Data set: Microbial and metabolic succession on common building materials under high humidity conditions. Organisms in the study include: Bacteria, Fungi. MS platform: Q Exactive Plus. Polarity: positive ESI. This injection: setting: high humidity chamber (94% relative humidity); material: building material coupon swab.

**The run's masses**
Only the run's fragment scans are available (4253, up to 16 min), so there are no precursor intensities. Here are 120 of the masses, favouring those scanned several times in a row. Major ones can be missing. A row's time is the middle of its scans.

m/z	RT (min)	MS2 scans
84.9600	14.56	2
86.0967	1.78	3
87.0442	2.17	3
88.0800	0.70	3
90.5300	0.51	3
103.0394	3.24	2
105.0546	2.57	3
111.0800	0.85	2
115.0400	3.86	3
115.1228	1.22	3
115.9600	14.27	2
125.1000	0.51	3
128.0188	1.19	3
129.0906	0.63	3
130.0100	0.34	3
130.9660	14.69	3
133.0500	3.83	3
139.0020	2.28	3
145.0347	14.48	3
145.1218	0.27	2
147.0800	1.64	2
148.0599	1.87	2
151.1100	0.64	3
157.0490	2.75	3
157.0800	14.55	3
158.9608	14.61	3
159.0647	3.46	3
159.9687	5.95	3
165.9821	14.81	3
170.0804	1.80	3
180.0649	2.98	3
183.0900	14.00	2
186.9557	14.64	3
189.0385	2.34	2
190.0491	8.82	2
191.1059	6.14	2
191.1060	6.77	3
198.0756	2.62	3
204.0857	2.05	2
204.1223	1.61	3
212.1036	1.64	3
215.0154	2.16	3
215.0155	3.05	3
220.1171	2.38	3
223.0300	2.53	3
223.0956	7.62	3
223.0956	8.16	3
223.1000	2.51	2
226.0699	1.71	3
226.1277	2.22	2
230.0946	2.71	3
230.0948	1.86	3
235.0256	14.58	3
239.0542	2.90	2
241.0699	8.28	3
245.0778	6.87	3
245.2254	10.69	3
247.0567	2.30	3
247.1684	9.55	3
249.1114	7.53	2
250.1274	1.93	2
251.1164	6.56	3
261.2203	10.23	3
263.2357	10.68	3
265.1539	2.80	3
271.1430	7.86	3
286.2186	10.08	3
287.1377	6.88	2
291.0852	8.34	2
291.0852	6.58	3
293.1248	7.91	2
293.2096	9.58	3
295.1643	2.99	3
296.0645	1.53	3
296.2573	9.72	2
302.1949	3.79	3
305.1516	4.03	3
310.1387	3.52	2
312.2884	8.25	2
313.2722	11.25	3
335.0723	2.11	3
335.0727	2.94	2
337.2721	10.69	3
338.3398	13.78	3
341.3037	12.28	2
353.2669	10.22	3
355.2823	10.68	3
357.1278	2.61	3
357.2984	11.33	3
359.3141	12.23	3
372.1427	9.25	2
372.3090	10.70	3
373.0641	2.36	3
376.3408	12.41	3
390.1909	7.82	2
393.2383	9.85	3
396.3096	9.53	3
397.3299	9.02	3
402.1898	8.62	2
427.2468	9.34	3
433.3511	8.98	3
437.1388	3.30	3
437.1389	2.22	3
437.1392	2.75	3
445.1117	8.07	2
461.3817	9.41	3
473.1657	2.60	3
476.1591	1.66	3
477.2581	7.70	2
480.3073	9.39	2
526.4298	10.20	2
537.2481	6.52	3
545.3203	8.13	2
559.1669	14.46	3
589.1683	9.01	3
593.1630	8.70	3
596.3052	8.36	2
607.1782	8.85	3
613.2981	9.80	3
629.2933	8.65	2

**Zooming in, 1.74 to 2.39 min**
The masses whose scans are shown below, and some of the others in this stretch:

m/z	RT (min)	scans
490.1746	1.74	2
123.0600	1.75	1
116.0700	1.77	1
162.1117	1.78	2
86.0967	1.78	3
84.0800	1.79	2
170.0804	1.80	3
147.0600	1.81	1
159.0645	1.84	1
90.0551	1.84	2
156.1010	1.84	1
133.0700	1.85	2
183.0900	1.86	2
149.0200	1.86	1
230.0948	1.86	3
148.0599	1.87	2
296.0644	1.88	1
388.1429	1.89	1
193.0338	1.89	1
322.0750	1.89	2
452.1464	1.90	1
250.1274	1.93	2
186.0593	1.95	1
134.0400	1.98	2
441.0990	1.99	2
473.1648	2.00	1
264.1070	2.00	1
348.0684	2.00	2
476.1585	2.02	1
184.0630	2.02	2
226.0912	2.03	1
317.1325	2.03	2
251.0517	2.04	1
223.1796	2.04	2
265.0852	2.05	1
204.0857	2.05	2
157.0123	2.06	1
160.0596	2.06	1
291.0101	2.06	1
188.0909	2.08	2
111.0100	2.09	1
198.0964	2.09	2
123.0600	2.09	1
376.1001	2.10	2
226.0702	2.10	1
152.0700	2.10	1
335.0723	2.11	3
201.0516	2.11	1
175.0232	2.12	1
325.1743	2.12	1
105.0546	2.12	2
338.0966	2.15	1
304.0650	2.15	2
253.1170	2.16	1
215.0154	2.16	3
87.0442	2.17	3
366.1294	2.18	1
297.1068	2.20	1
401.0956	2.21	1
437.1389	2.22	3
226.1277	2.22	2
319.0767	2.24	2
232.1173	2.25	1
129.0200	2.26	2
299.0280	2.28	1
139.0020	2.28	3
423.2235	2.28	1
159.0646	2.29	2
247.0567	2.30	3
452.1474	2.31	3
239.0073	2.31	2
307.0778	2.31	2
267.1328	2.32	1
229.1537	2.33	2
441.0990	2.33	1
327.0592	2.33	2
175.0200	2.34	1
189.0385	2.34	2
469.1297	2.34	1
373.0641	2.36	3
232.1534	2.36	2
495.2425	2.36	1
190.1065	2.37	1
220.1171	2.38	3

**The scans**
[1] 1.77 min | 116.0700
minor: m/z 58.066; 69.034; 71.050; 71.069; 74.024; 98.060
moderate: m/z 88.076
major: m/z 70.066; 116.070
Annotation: Composition C5H10NO2+; not identified further. Estimated probability 1.00. Class: Carboxylic acids and derivatives. May be an in-source fragment.
Peaks:
m/z 69.034 C4H5O+ (CH5NO lost)
m/z 70.066 C4H8N+ (CH2O2 lost)
m/z 74.024 C2H4NO2+ (C3H6 lost)
m/z 88.076 C4H10NO+ (CO lost)
m/z 116.070 precursor

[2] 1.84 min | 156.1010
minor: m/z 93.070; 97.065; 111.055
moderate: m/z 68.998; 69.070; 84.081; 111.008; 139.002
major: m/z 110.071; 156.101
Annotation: Ion formula probably C8H14NO2+.

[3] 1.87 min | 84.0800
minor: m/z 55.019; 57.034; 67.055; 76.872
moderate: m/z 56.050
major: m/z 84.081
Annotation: Composition C5H10N+; not identified further. Estimated probability 1.00.
Peaks:
m/z 56.050 C3H6N+ (C2H4 lost)
m/z 67.055 C5H7+ (NH3 lost)
m/z 84.081 precursor

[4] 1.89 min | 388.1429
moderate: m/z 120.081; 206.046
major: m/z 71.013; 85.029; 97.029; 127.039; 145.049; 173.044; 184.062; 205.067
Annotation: Ion C13H26NO12+, likely [M+NH4]+ of C13H22O12; structure open. Estimated probability 0.97. Class: Organooxygen compounds.
Peaks:
m/z 71.013 C3H3O2+
m/z 85.029 C4H5O2+
m/z 97.029 C5H5O2+
m/z 127.039 C6H7O3+
m/z 145.049 C6H9O4+
m/z 173.044 C7H9O5+

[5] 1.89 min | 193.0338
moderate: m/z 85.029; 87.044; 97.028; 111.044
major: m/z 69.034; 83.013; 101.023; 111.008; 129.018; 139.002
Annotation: Ion C6H9O7+, likely [M+H]+ of C6H8O7; structure open. Estimated probability 0.95.
Peaks:
m/z 69.034 C4H5O+
m/z 83.013 C4H3O2+
m/z 85.029 C4H5O2+
m/z 87.044 C4H7O2+
m/z 97.028 C5H5O2+ (CH4O5 lost)
m/z 101.023 C4H5O3+ (C2H4O4 lost)
m/z 111.008 C5H3O3+
m/z 129.018 C5H5O4+ (CH2O2 + H2O lost)
Chance of each structure for C6H8O7 [M+H]+:
Citric acid, O=C(O)CC(O)(CC(=O)O)C(=O)O: 0.42
2,3,4,5-tetrahydroxy-6-oxohex-2-enoic acid, O=CC(O)C(O)C(O)=C(O)C(=O)O: 0.17
2-[(3R)-3,5,5-trihydroxy-2-oxooxolan-3-yl]acetic acid, O=C(O)CC1(O)CC(O)(O)OC1=O: 0.05
3,5,6-trihydroxy-4-oxooxane-2-carboxylic acid, O=C1C(O)C(O)OC(C(=O)O)C1O: 0.05
none of these: 0.31

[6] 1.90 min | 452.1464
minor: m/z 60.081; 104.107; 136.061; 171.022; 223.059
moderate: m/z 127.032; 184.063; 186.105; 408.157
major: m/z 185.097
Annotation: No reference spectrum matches. Formula: undetermined. Precursor loses CO2 to 408.157. Fragments with one fitting formula: 104.107 C5H14NO+, 60.081 C3H10N+.

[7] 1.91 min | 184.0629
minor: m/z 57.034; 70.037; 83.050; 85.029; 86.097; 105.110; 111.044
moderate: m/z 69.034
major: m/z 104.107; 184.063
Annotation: Composition C5H14NO4S+; not identified further. Estimated probability 1.00. Class: Organic sulfuric acids and derivatives.
Peaks:
m/z 69.034 C4H5O+
m/z 104.107 C5H14NO+ (SO3 lost)
m/z 184.063 precursor

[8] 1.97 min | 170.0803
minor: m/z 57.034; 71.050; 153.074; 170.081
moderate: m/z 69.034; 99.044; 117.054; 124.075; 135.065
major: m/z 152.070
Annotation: Composition C8H12NO3+; not identified further. Estimated probability 0.99.
Peaks:
m/z 57.034 C3H5O+
m/z 69.034 C4H5O+
m/z 99.044 C5H7O2+ (C3H5NO lost)
m/z 117.054 C5H9O3+ (C3H3N lost)
m/z 124.075 C7H10NO+ (CH2O2 lost)
m/z 152.070 C8H10NO2+ (H2O lost)
m/z 170.081 precursor

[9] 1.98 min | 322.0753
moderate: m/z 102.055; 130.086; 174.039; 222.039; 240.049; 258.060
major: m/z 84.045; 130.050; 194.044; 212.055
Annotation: Ion C11H16NO10+, likely [M+H]+ of C11H15NO10; structure open. Estimated probability 0.99. Class: Carboxylic acids and derivatives.
Peaks:
m/z 84.045 C4H6NO+
m/z 102.055 C4H8NO2+
m/z 130.050 C5H8NO3+
m/z 130.086 C6H12NO2+
m/z 174.039 C6H8NO5+
m/z 194.044 C9H8NO4+
m/z 212.055 C9H10NO5+
m/z 222.039 C10H8NO5+
m/z 240.049 C10H10NO6+
m/z 258.060 C10H12NO7+ (CH2O2 + H2O lost)

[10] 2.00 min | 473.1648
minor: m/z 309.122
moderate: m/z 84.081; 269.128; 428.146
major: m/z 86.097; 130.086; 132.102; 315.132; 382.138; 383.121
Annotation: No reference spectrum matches. Ranked ion formulas (unconfirmed): C22H25N4O8+ 0.15. Precursor loses CH3NO to 428.146. Fragments with one fitting formula: 132.102 C6H14NO2+, 130.086 C6H12NO2+, 86.097 C5H12N+, 84.081 C5H10N+. Possible markers: 86.097 (leucine or isoleucine immonium).

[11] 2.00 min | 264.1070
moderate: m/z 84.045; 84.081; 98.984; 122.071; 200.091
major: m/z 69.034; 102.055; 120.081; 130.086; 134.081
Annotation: Ion C10H18NO7+, likely [M+H]+ of C10H17NO7; structure open. Estimated probability 0.94.
Peaks:
m/z 69.034 C4H5O+
m/z 84.045 C4H6NO+
m/z 84.081 C5H10N+
m/z 102.055 C4H8NO2+
m/z 120.081 C8H10N+
m/z 130.086 C6H12NO2+
m/z 134.081 C5H12NO3+
m/z 200.091 C9H14NO4+ (CH2O2 + H2O lost)
Chance of each structure for C10H17NO7 [M+H]+:
CC(C)(CO)C(O)C(=O)NC(CC(=O)O)C(=O)O (in silico): 0.13
none of these: 0.87

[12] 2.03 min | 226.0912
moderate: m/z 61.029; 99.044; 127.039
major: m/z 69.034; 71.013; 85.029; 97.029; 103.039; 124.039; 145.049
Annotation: Composition C7H16NO7+; not identified further. Estimated probability 1.00.
Peaks:
m/z 61.029 C2H5O2+
m/z 69.034 C4H5O+
m/z 71.013 C3H3O2+
m/z 85.029 C4H5O2+
m/z 97.029 C5H5O2+
m/z 99.044 C5H7O2+
m/z 103.039 C4H7O3+
m/z 127.039 C6H7O3+
m/z 145.049 C6H9O4+

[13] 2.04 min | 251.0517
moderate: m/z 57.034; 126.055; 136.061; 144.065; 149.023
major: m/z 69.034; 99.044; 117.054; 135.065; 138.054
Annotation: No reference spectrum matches. Formula: undetermined. Fragments with one fitting formula: 144.065 C6H10NO3+, 117.054 C5H9O3+, 99.044 C5H7O2+, 69.034 C4H5O+.

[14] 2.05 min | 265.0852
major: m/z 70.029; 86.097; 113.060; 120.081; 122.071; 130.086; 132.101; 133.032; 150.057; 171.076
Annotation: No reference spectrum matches. Formula: undetermined. Fragments with one fitting formula: 171.076 C7H11N2O3+, 130.086 C6H12NO2+, 122.071 C6H8N3+, 120.081 C8H10N+, 113.060 C6H9O2+, 86.097 C5H12N+, 70.029 C3H4NO+. Possible markers: 120.081 (phenylalanine immonium), 86.097 (leucine or isoleucine immonium).

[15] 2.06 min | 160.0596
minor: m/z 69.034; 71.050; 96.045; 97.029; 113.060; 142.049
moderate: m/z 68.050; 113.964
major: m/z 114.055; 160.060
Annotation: Ion C6H10NO4+, likely [M+H]+ of C6H9NO4; structure open. Estimated probability 0.86. Class: Carboxylic acids and derivatives.
Peaks:
m/z 68.050 C4H6N+ (C2H4O4 lost)
m/z 69.034 C4H5O+ (C2H5NO3 lost)
m/z 71.050 C4H7O+ (C2H3NO3 lost)
m/z 96.045 C5H6NO+ (CH2O2 + H2O lost)
m/z 97.029 C5H5O2+ (CH5NO2 lost)
m/z 114.055 C5H8NO2+ (CH2O2 lost)
m/z 142.049 C6H8NO3+ (H2O lost)
m/z 160.060 precursor
Chance of each structure for C6H9NO4 [M+H]+:
O=C(O)C1CCC(C(=O)O)N1: 0.34
CC1(C(=O)O)CC(C(=O)O)N1 (in silico): 0.07
none of these: 0.59

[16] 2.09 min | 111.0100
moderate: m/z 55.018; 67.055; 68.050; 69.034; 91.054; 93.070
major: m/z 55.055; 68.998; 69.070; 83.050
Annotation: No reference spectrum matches. Formula: undetermined. Fragments with one fitting formula: 55.018 C3H3O+.

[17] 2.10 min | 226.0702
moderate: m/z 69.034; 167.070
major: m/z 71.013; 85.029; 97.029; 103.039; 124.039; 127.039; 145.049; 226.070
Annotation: Composition C10H12NO5+; not identified further. Estimated probability 0.98.
Peaks:
m/z 69.034 C4H5O+
m/z 71.013 C3H3O2+
m/z 85.029 C4H5O2+
m/z 97.029 C5H5O2+
m/z 103.039 C4H7O3+
m/z 124.039 C6H6NO2+
m/z 127.039 C6H7O3+ (C4H5NO2 lost)
m/z 145.049 C6H9O4+ (C4H3NO lost)
m/z 167.070 C9H11O3+ (CHNO2 lost)
m/z 226.070 precursor

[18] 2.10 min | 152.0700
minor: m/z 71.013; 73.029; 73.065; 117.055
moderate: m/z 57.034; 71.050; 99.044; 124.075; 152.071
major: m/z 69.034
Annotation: Composition C8H10NO2+; not identified further. A better scan would help confirm this. Estimated probability 0.98.
Peaks:
m/z 57.034 C3H5O+ (C5H5NO lost)
m/z 69.034 C4H5O+ (C4H5NO lost)
m/z 71.013 C3H3O2+ (C5H7N lost)
m/z 71.050 C4H7O+ (C4H3NO lost)
m/z 73.029 C3H5O2+ (C5H5N lost)
m/z 99.044 C5H7O2+ (C3H3N lost)
m/z 124.075 C7H10NO+ (CO lost)
m/z 152.071 precursor

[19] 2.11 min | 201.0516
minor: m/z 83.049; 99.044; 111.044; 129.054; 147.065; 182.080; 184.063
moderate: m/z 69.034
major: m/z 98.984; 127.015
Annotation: Ion C5H14O6P+, likely [M+H]+ of C5H13O6P; structure open. Estimated probability 0.93.
Peaks:
m/z 69.034 C4H5O+
m/z 83.049 C5H7O+
m/z 98.984 H4O4P+
m/z 127.015 C2H8O4P+ (C3H6O2 lost)
Chance of each structure for C5H13O6P [M+H]+:
1,3-dihydroxypropan-2-yl ethyl hydrogen phosphate, CCOP(=O)(O)OC(CO)CO: 0.28
2,3-dihydroxypropyl ethyl hydrogen phosphate, CCOP(=O)(O)OCC(O)CO: 0.21
none of these: 0.51

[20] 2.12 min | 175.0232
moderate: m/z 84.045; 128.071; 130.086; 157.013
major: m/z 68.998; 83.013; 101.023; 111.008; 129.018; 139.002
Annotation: Composition C6H7O6+; not identified further. Estimated probability 1.00.
Peaks:
m/z 68.998 C3HO2+
m/z 83.013 C4H3O2+ (C2H4O4 lost)
m/z 101.023 C4H5O3+ (C2H2O3 lost)
m/z 111.008 C5H3O3+ (CH2O2 + H2O lost)
m/z 129.018 C5H5O4+ (CH2O2 lost)
m/z 157.013 C6H5O5+ (H2O lost)

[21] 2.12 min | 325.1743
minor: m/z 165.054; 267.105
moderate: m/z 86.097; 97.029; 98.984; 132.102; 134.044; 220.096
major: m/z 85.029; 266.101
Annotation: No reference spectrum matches. Ranked ion formulas (unconfirmed): C16H25N2O5+ 0.43. Precursor loses C3H9N to 266.101. Fragments with one fitting formula: 132.102 C6H14NO2+, 97.029 C5H5O2+, 86.097 C5H12N+, 85.029 C4H5O2+. Possible markers: 86.097 (leucine or isoleucine immonium).

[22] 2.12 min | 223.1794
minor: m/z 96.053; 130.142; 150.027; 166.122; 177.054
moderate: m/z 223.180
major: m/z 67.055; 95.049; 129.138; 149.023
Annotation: Ion C13H23N2O+, likely [M+H]+ of C13H22N2O; structure open. Estimated probability 0.99.
Peaks:
m/z 67.055 C5H7+
m/z 95.049 C6H7O+
m/z 129.138 C7H17N2+ (C6H6O lost)
m/z 166.122 C10H16NO+ (C3H7N lost)
m/z 223.180 precursor
Chance of each structure for C13H22N2O [M+H]+:
Nigragillin, CC=CC=CC(=O)N1CC(C)N(C)CC1C: 0.28
1-(2,4,6-trimethylpiperazin-1-yl)hexa-2,4-dien-1-one, CC=CC=CC(=O)N1C(C)CN(C)CC1C: 0.10
none of these: 0.62

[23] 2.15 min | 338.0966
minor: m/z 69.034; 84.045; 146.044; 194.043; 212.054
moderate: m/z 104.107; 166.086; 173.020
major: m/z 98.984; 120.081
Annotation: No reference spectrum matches. Formula: undetermined. Fragments with one fitting formula: 120.081 C8H10N+, 104.107 C5H14NO+, 84.045 C4H6NO+, 69.034 C4H5O+. Possible markers: 120.081 (phenylalanine immonium), 104.107 (choline).

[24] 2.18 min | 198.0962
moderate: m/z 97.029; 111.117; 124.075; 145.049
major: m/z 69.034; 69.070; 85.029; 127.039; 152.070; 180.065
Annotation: Ion C6H16NO6+, likely [M+NH4]+ of C6H12O6; structure open. Estimated probability 0.95.
Peaks:
m/z 69.034 C4H5O+
m/z 69.070 C5H9+
m/z 85.029 C4H5O2+
m/z 97.029 C5H5O2+
m/z 127.039 C6H7O3+
m/z 145.049 C6H9O4+ (2 H2O + NH3 lost)

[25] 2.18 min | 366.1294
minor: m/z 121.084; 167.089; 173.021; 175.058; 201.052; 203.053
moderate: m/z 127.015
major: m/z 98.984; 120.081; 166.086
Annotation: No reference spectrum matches. Ranked ion formulas (unconfirmed): C19H21NNaO5+ 0.20. Fragments with one fitting formula: 120.081 C8H10N+. Possible markers: 120.081 (phenylalanine immonium).

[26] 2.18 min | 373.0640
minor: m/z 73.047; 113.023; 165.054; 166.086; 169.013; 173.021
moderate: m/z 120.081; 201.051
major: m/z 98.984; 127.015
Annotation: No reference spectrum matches. Ranked ion formulas (unconfirmed): C10H18N2O11P+ 0.10. Fragments with one fitting formula: 120.081 C8H10N+.

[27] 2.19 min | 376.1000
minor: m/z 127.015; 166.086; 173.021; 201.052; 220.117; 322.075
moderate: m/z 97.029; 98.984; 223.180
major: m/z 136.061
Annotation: Ion C12H19N5O7P+, likely [M+H]+ of C12H18N5O7P; structure open. Estimated probability 0.91. Class: Purine nucleotides.
Peaks:
m/z 97.029 C5H5O2+
m/z 98.984 H4O4P+
m/z 127.015 C2H8O4P+
m/z 136.061 C5H6N5+
m/z 201.052 C5H14O6P+

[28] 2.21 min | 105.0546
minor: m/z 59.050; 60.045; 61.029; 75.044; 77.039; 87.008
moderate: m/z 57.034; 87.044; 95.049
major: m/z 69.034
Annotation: Ion C4H9O3+, likely [M+H]+ of C4H8O3; structure open. Estimated probability 0.96.
Peaks:
m/z 57.034 C3H5O+ (CH4O2 lost)
m/z 59.050 C3H7O+ (CH2O2 lost)
m/z 69.034 C4H5O+ (2 H2O lost)
m/z 75.044 C3H7O2+ (CH2O lost)
m/z 87.044 C4H7O2+ (H2O lost)

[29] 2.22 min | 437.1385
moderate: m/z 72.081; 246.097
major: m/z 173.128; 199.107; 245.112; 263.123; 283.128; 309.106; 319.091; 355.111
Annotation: Ion C16H25N2O12+, likely [M+H]+ of C16H24N2O12; structure open. Estimated probability 0.96. Class: Carboxylic acids and derivatives.
Peaks:
m/z 72.081 C4H10N+
m/z 173.128 C8H17N2O2+
m/z 199.107 C9H15N2O3+
m/z 245.112 C10H17N2O5+
m/z 246.097 C10H16NO6+
m/z 263.123 C10H19N2O6+
m/z 283.128 C13H19N2O5+
m/z 319.091 C12H17NO9+•
Chance of each structure for C16H24N2O12 [M+H]+:
Rhizoferrin, O=C(O)CC(O)(CC(=O)NCCCCNC(=O)CC(O)(CC(=O)O)C(=O)O)C(=O)O: 0.14
O=C(CC(O)C(C(=O)O)C(=O)O)NCCCCNC(=O)CC(O)C(C(=O)O)C(=O)O: 0.08
none of these: 0.78

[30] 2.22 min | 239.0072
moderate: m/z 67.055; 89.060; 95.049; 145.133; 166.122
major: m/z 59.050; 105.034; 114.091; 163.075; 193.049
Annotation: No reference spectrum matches. Formula: undetermined. Fragments with one fitting formula: 59.050 C3H7O+.

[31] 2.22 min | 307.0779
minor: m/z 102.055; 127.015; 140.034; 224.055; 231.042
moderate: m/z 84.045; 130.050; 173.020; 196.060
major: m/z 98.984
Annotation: Ion formula probably C8H20O10P+. Estimated probability 0.66.
Peaks:
m/z 98.984 H4O4P+
m/z 127.015 C2H8O4P+
m/z 173.020 C3H10O6P+
Chance of each structure for C8H19O10P [M+H]+:
O=P(O)(OCC(O)CO)OCC(O)C(O)C(O)CO (in silico): 0.20
none of these: 0.80

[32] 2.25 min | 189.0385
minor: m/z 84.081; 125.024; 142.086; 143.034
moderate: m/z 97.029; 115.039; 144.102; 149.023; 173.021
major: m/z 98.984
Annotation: Ion formula probably C7H9O6+. Some main peaks are unassigned, so the spectrum may be mixed.

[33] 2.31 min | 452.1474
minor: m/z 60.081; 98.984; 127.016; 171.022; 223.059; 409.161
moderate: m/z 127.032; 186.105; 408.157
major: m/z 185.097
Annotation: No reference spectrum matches. Ranked ion formulas (unconfirmed): C20H26N3O7S+ 0.30. Fragments with one fitting formula: 60.081 C3H10N+.

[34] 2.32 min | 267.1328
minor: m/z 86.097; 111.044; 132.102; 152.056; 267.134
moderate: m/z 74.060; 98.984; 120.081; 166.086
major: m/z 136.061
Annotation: [M+H]+ of C13H18N2O4; a weak lead is H-Thr-Phe-OH, CC(O)C(N)C(=O)NC(Cc1ccccc1)C(=O)O or something close to it. Estimated probability 0.53. Class: Carboxylic acids and derivatives.
Peaks:
m/z 74.060 C3H8NO+
m/z 120.081 C8H10N+
m/z 136.061 C4H10NO4+
m/z 166.086 C9H12NO2+
m/z 267.134 precursor

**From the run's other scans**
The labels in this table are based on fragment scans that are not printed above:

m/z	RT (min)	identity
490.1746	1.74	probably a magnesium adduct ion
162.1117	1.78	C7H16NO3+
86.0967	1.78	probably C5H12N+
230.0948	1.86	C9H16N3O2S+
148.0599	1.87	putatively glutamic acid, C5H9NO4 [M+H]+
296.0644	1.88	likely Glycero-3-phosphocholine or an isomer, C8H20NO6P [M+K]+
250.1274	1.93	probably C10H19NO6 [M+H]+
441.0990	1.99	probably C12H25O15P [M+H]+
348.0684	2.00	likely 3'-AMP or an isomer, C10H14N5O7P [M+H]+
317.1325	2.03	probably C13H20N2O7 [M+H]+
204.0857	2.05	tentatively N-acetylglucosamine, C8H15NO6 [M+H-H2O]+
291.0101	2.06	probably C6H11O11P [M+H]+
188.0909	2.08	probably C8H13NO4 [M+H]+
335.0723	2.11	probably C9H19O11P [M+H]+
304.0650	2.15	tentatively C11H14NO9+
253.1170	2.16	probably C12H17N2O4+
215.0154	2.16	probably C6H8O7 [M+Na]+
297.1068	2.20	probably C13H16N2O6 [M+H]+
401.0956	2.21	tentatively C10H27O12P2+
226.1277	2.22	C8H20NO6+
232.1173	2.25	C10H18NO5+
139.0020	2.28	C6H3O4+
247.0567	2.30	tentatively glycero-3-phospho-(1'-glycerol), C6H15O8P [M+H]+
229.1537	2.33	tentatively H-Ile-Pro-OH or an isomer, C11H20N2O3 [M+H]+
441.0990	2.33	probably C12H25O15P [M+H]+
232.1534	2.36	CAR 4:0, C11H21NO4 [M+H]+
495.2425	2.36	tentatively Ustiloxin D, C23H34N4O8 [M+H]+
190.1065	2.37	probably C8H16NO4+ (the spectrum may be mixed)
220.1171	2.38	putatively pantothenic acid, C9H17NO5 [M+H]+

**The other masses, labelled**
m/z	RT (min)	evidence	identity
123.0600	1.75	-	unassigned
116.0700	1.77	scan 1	C5H10NO2+
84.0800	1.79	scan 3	C5H10N+
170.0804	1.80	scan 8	C8H12NO3+
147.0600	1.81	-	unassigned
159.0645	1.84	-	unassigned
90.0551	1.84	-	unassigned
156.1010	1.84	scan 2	tentatively C8H14NO2+
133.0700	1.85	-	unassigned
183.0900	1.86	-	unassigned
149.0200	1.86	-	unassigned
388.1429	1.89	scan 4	probably C13H22O12 [M+NH4]+
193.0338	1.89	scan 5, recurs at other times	probably C6H8O7 [M+H]+ (perhaps background, or a peak's tail)
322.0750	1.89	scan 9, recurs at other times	probably C11H15NO10 [M+H]+ (perhaps background, or a peak's tail)
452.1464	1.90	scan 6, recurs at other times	unassigned (perhaps background, or a peak's tail)
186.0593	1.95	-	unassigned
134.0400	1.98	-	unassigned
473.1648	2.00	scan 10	unassigned
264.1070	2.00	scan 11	probably C10H17NO7 [M+H]+
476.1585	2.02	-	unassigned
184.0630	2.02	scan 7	C5H14NO4S+
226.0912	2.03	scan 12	C7H16NO7+
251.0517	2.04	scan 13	unassigned
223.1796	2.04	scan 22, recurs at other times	probably C13H22N2O [M+H]+ (perhaps background, or a peak's tail)
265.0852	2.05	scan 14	unassigned
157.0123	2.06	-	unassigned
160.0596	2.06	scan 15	probably C6H9NO4 [M+H]+
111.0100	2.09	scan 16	unassigned
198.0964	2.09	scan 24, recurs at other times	probably C6H12O6 [M+NH4]+ (perhaps background, or a peak's tail)
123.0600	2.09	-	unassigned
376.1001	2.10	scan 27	probably C12H18N5O7P [M+H]+
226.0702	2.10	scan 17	C10H12NO5+
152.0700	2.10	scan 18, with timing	probably [M+H-2H2O]+ of the molecule that gives 188.0909 (C8H13NO4)
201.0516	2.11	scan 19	probably C5H13O6P [M+H]+
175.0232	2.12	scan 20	C6H7O6+
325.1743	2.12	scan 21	unassigned
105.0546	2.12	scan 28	probably C4H8O3 [M+H]+
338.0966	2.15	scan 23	unassigned
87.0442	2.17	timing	probably [M+H-H2O]+ of the molecule that gives 105.0546 (C4H8O3)
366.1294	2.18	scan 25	unassigned
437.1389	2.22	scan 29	probably C16H24N2O12 [M+H]+
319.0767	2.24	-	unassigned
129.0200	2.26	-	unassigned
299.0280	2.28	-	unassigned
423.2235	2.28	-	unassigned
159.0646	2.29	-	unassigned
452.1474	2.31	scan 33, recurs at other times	unassigned (perhaps background, or a peak's tail)
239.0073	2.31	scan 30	unassigned
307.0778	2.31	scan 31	tentatively C8H20O10P+
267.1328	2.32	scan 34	tentatively H-Thr-Phe-OH or an isomer, C13H18N2O4 [M+H]+
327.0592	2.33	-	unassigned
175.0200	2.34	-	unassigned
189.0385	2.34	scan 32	tentatively C7H9O6+ (the spectrum may be mixed)
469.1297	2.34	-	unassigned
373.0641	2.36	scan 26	unassigned

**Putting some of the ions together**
- At 2.08 min, 2 masses probably come from one molecule, C8H13NO4: 188.0909 [M+H]+ and 152.0700 [M+H-2H2O]+.
- At 2.12 min, 2 masses probably come from one molecule, C4H8O3: 105.0546 [M+H]+ and 87.0442 [M+H-H2O]+.